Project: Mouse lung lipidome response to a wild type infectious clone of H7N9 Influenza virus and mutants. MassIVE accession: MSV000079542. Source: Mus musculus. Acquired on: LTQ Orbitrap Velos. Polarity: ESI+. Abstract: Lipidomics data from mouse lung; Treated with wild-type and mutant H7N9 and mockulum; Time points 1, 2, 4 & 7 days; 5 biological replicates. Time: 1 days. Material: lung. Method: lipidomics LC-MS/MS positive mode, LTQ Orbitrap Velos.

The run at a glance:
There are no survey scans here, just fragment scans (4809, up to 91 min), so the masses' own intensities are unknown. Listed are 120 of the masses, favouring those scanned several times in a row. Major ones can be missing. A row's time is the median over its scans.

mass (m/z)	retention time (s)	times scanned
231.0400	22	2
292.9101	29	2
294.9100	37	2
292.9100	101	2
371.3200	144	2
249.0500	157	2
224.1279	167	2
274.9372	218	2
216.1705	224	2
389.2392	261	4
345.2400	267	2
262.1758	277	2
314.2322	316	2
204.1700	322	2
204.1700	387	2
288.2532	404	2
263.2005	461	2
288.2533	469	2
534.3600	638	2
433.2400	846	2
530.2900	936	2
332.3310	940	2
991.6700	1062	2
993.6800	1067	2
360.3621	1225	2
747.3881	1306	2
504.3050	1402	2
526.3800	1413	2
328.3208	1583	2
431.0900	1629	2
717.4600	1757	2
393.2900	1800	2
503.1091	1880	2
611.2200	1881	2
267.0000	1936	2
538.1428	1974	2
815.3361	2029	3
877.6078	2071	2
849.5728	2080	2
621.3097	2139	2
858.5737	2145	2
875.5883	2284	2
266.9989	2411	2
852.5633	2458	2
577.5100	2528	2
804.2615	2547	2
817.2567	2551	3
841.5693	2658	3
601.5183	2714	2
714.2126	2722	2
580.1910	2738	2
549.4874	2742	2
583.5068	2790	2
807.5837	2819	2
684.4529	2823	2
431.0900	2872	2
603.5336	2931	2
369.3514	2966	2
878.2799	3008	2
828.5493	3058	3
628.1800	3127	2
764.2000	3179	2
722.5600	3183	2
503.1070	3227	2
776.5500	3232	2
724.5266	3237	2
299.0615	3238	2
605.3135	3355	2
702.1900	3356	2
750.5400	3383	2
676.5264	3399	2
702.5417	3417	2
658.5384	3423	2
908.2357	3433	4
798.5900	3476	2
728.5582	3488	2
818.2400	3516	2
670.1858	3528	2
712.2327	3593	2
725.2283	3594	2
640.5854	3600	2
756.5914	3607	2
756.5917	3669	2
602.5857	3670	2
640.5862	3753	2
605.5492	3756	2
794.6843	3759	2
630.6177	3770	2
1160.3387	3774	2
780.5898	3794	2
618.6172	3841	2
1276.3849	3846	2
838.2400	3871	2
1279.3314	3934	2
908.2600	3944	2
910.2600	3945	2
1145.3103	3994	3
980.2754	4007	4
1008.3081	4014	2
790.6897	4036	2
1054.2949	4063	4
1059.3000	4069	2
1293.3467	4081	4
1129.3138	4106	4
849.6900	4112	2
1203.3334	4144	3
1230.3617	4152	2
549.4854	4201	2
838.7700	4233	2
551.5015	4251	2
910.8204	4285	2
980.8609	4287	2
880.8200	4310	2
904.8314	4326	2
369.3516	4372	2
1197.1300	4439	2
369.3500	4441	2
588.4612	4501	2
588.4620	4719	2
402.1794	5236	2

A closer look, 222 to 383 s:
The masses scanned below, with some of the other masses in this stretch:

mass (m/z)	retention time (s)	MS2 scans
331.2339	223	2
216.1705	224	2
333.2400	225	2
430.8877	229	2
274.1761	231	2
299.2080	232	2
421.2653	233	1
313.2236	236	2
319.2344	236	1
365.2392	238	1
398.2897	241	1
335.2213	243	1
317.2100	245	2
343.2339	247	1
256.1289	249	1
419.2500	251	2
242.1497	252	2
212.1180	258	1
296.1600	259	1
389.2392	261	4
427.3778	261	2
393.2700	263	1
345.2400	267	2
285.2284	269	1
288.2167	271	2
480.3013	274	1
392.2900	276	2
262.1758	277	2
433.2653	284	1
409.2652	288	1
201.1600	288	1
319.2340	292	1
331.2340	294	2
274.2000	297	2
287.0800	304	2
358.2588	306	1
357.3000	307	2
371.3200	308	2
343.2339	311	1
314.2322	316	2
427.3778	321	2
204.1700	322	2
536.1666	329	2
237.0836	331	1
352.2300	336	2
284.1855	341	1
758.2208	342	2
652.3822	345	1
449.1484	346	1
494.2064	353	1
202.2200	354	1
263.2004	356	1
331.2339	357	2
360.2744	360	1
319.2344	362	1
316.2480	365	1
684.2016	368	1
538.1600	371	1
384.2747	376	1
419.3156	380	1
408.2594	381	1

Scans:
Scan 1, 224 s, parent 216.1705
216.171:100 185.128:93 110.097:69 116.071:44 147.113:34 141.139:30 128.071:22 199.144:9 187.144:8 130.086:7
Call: C10H22N3O2+; most likely C10H21N3O2 as [M+H]+. No structure assigned. (p = 0.82). Class: Carboxylic acids and derivatives.
Peaks: 110.097: C7H12N+ | 116.071: C5H10NO2+ | 128.071: C6H10NO2+ | 130.086: C6H12NO2+ | 141.139: C8H17N2+ | 147.113: C6H15N2O2+ | 185.128: C9H17N2O2+ | 187.144: C9H19N2O2+ | 199.144: C10H19N2O2+ | 216.171: precursor

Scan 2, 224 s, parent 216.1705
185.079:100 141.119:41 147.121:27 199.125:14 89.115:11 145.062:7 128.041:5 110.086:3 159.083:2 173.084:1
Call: Ion formula C10H22N3O2+; adduct and structure open. This scan alone may not settle the call. Some main peaks are unassigned, so the spectrum may be mixed.

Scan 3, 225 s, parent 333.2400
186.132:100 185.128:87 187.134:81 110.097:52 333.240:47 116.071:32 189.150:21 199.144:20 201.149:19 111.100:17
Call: By mass alone: 116.071 C5H10NO2+, 110.097 C7H12N+.

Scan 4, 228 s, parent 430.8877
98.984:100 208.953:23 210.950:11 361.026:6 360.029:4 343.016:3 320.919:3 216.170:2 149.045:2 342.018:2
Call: Reads as inorganic or metal-containing ion. (p = 0.80)

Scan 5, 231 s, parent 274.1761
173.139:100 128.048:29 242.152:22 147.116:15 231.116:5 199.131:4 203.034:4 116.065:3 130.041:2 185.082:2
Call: Tentative composition C12H24N3O4+. This scan alone may not settle the call. Some main peaks are unassigned, so the spectrum may be mixed.

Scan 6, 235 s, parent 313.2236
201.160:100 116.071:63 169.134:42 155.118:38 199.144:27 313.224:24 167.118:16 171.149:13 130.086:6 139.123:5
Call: By mass alone: 155.118 C8H15N2O+, 139.123 C8H15N2+, 130.086 C6H12NO2+, 116.071 C5H10NO2+. Tentative formulas, best first: C15H29N4O3+ 0.10.

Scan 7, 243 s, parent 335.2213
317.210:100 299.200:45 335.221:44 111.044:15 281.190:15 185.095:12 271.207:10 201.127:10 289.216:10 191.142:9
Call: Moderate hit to bicyclo-PGE2, C(=O)(O)CCCC=CCC1C(=O)CC2C(CCCC)C(=O)CCC12; C20H30O4 as [M+H]+. The formula is firmer than the structure.
Peaks: 201.127: C14H17O+ | 271.207: C19H27O+ | 281.190: C20H25O+ | 289.216: C19H29O2+ | 299.200: C20H27O2+ | 317.210: C20H29O3+ | 335.221: precursor

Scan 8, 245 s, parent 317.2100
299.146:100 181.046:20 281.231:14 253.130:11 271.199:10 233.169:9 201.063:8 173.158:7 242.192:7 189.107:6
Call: Elutes with scan 7, and the two masses fit one molecule, C20H30O4, as [M+H]+ there and [M+H-H2O]+ here. That would make the ion C20H29O3+.

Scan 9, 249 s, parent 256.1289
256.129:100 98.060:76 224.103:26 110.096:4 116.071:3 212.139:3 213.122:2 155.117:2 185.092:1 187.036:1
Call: Level 4: C11H17N3O4 | [M+H]+.
Peaks: 98.060: C5H8NO+ | 110.096: C7H12N+ | 116.071: C5H10NO2+ | 224.103: C10H14N3O3+ | 256.129: precursor

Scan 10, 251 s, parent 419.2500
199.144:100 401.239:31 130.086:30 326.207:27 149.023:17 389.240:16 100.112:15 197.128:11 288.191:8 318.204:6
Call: Mass differences fit H2O to 401.239, CH2O to 389.240. By mass alone: 130.086 C6H12NO2+, 100.112 C6H14N+. Tentative formulas, best first: C18H35N4O7+ 0.42.

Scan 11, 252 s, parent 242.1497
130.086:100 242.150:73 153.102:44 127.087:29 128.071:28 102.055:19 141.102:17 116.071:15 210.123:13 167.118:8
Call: Mass differences fit CH4O to 210.123. Tentative formulas, best first: C11H20N3O3+ 0.74. Top candidate: [M+H]+ of C11H19N3O3. Under C11H20N3O3+: fragment formulas: 210.123 C10H16N3O2+, 167.118 C9H15N2O+, 153.102 C8H13N2O+, 141.102 C7H13N2O+, 130.086 C6H12NO2+, 128.071 C6H10NO2+, 127.087 C6H11N2O+, 116.071 C5H10NO2+, 102.055 C4H8NO2+.

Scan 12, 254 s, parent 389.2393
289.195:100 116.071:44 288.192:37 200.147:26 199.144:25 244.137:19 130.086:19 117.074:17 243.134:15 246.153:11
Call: By mass alone: 116.071 C5H10NO2+.

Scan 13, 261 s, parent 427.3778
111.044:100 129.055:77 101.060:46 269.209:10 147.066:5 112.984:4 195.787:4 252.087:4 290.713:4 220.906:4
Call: Tentative formulas, best first: C26H51O4+ 0.87. Top candidate: [M+H]+ of C26H50O4. Under C26H51O4+: fragment formulas: 147.066 C6H11O4+, 129.055 C6H9O3+, 111.044 C6H7O2+, 101.060 C5H9O2+.

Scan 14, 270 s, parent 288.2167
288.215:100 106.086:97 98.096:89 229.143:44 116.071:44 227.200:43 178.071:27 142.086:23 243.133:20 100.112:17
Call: Tentative composition C15H30NO4+. (p = 0.84).
Peaks: 98.096: C6H12N+ | 100.112: C6H14N+ | 106.086: C4H12NO2+ | 116.071: C5H10NO2+ | 142.086: C7H12NO2+ | 227.200: C14H27O2+ | 229.143: C12H21O4+ | 288.215: precursor

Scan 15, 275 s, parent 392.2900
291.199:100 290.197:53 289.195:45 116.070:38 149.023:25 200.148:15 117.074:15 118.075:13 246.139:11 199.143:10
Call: Tentative composition C22H38N3O3+. (p = 0.52).
Peaks: 116.070: C5H10NO2+ | 149.023: C8H5O3+ | 291.199: C21H25N+•

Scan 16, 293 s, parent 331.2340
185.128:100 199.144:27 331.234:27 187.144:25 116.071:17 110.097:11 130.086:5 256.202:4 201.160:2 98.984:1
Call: Tentative formulas, best first: C15H31N4O4+ 0.65. Top candidate: [M+H]+ of C15H30N4O4. Under C15H31N4O4+: fragment formulas: 256.202 C13H26N3O2+, 199.144 C10H19N2O2+, 187.144 C9H19N2O2+, 185.128 C9H17N2O2+, 130.086 C6H12NO2+, 116.071 C5H10NO2+, 110.097 C7H12N+.

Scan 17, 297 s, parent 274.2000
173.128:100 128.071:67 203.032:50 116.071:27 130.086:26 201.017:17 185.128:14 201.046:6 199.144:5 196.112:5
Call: By mass alone: 130.086 C6H12NO2+, 128.071 C6H10NO2+, 116.071 C5H10NO2+.

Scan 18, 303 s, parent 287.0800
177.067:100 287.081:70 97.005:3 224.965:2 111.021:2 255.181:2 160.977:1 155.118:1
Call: Tentative composition C9H21O6P2+. (p = 0.67).
Chance of each structure for C9H20O6P2 [M+H]+: CCC1(COP(C)(=O)OC)COP(C)(=O)OC1 (0.47) | other (0.53)
Peaks: 177.067: C7H14O3P+ | 287.081: precursor

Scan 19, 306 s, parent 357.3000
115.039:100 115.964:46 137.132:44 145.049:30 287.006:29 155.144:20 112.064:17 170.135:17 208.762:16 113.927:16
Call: Tentative composition C21H41O4+. (p = 0.76).
Chance of each structure for C21H40O4 [M+H]+: bis(2-ethylhexyl) pentanedioate, CCCCC(CC)COC(=O)CCCC(=O)OCC(CC)CCCC (0.13) | dioctyl pentanedioate, CCCCCCCCOC(=O)CCCC(=O)OCCCCCCCC (0.06) | other (0.81)
Peaks: 115.039: C5H7O3+ | 137.132: C10H17+ | 145.049: C6H9O4+ | 155.144: C10H19O+

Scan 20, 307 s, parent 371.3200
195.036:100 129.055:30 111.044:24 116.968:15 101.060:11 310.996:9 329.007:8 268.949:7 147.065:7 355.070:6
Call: By mass alone: 129.055 C6H9O3+, 111.044 C6H7O2+, 101.060 C5H9O2+.

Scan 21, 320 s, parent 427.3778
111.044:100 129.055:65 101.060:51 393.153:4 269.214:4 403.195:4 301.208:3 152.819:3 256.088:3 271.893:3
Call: C26H51O4+; most likely C26H50O4 as [M+H]+. No structure assigned. (p = 0.98). Class: Fatty Acyls.
Chance of each structure for C26H50O4 [M+H]+: bis(8-methylnonyl) hexanedioate, CC(C)CCCCCCCOC(=O)CCCCC(=O)OCCCCCCCC(C)C (0.21) | didecyl hexanedioate, CCCCCCCCCCOC(=O)CCCCC(=O)OCCCCCCCCCC (0.08) | bis(5-methyl-2-propan-2-ylhexyl) hexanedioate, CC(C)CCC(COC(=O)CCCCC(=O)OCC(CCC(C)C)C(C)C)C(C)C (0.03) | other (0.68)
Peaks: 101.060: C5H9O2+ | 111.044: C6H7O2+ | 129.055: C6H9O3+

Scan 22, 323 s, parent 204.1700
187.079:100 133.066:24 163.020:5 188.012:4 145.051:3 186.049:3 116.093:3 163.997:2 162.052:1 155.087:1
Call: Ion formula C9H22N3O2+; adduct and structure open. This scan alone may not settle the call. Some main peaks are unassigned, so the spectrum may be mixed.

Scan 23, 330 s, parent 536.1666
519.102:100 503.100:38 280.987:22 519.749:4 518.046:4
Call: Reads as siloxane background ion. This scan alone may not settle the call. (p = 0.93)

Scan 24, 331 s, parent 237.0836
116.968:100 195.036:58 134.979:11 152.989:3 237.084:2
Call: Reads as inorganic or metal-containing ion. (p = 0.93)

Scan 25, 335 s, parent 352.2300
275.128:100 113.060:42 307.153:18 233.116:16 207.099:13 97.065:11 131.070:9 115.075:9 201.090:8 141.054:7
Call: By mass alone: 113.060 C6H9O2+, 97.065 C6H9O+.

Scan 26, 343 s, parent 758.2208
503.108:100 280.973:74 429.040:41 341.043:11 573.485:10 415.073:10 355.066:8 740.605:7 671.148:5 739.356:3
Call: Reads as siloxane background ion. This scan alone may not settle the call. (p = 0.93)

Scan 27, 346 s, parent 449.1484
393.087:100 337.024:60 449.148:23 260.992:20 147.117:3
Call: Tentative composition C19H31O8P2+. This scan alone may not settle the call. (p = 0.71).
Chance of each structure for C19H30O8P2 [M+H]+: CC(C)(C)c1ccc(OP2(=O)OCC3(COP(=O)(O)OC3)CO2)c(C(C)(C)C)c1 (0.32) | other (0.68)
Peaks: 260.992: C5H11O8P2+ | 337.024: C11H15O8P2+ | 393.087: C15H23O8P2+ | 449.148: precursor

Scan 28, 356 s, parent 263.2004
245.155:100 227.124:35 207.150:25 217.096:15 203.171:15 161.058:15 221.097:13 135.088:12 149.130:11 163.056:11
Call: Ion formula C17H27O2+; adduct and structure open. This scan alone may not settle the call. Some main peaks are unassigned, so the spectrum may be mixed.

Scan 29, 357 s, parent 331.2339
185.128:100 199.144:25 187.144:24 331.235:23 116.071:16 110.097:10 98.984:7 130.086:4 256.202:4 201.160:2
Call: Tentative formulas, best first: C15H31N4O4+ 0.69. Top candidate: [M+H]+ of C15H30N4O4. Under C15H31N4O4+: assigned ions: 256.202 C13H26N3O2+, 199.144 C10H19N2O2+, 187.144 C9H19N2O2+, 185.128 C9H17N2O2+, 130.086 C6H12NO2+, 116.071 C5H10NO2+, 110.097 C7H12N+.

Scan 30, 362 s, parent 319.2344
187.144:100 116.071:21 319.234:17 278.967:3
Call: Tentative composition C14H31N4O4+. This scan alone may not settle the call. (p = 0.72).
Peaks: 116.071: C5H10NO2+ | 187.144: C9H19N2O2+ | 319.234: precursor

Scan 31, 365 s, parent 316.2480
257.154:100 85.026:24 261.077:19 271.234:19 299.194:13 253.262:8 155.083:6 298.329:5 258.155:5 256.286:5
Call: Tentative composition C17H34NO4+. This scan alone may not settle the call. Some main peaks are unassigned, so the spectrum may be mixed.

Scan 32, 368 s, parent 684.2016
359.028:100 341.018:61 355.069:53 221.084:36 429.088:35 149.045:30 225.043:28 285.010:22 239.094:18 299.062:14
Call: Reads as siloxane background ion. (p = 0.95)

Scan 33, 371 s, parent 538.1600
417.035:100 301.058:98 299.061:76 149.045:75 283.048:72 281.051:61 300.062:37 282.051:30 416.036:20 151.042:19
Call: Unassigned.

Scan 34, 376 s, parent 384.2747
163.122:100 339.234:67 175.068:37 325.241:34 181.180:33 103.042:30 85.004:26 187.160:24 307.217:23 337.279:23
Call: Tentative composition C21H38NO5+. This scan alone may not settle the call.

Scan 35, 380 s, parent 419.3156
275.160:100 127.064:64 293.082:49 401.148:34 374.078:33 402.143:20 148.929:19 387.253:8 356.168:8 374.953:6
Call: Tentative composition C26H43O4+. Some main peaks are unassigned, so the spectrum may be mixed.

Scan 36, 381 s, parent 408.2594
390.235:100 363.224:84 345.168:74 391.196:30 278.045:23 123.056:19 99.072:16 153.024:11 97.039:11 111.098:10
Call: By mass alone: 123.056 C6H7N2O+, 97.039 C4H5N2O+.

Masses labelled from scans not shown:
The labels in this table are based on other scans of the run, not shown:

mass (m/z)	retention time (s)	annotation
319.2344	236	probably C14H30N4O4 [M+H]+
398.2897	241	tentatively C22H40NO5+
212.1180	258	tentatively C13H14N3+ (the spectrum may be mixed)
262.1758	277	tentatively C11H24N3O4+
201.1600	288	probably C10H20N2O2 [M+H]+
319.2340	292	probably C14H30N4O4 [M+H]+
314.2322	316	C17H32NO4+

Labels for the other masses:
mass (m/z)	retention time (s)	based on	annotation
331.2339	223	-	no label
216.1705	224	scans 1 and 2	probably C10H21N3O2 [M+H]+
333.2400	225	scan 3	no label
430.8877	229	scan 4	probably an inorganic or metal-containing ion
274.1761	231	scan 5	tentatively C12H24N3O4+ (the spectrum may be mixed)
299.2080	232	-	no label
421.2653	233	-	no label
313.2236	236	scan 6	no label
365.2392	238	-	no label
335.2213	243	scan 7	tentatively bicyclo-PGE2 or an isomer, C20H30O4 [M+H]+
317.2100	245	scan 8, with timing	probably [M+H-H2O]+ of the molecule that gives 335.2213 (tentatively bicyclo-PGE2 or an isomer)
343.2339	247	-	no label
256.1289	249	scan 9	probably C11H17N3O4 [M+H]+
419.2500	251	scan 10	no label
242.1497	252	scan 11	no label
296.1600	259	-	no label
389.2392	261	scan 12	no label
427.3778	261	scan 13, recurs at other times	no label (perhaps background, or a peak's tail)
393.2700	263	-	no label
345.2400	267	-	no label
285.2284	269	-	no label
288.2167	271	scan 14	tentatively C15H30NO4+
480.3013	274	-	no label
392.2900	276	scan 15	tentatively C22H38N3O3+
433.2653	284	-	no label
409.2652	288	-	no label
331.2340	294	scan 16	no label
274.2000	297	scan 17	no label
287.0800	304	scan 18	tentatively C9H21O6P2+
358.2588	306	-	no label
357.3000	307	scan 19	tentatively C21H41O4+
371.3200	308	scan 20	no label
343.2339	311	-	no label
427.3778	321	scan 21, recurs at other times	probably C26H50O4 [M+H]+ (perhaps background, or a peak's tail)
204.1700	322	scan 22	probably C9H22N3O2+ (the spectrum may be mixed)
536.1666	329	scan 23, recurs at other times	probably a siloxane background ion (perhaps background, or a peak's tail)
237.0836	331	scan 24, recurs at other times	probably an inorganic or metal-containing ion (perhaps background, or a peak's tail)
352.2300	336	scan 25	no label
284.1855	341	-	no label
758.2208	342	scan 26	probably a siloxane background ion
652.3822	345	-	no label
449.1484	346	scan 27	tentatively C19H31O8P2+
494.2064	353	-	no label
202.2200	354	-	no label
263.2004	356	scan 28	probably C17H27O2+ (the spectrum may be mixed)
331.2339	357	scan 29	no label
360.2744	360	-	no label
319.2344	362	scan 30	tentatively C14H31N4O4+
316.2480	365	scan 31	tentatively C17H34NO4+ (the spectrum may be mixed)
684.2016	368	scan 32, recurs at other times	probably a siloxane background ion (perhaps background, or a peak's tail)
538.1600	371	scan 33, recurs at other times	no label (perhaps background, or a peak's tail)
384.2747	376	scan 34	tentatively C21H38NO5+
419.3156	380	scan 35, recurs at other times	tentatively C26H43O4+ (the spectrum may be mixed) (perhaps background, or a peak's tail)
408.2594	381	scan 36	no label

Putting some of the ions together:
- At 243 s, 2 masses probably come from one molecule, tentatively bicyclo-PGE2 or an isomer (C20H30O4): 335.2213 [M+H]+ and 317.2100 [M+H-H2O]+.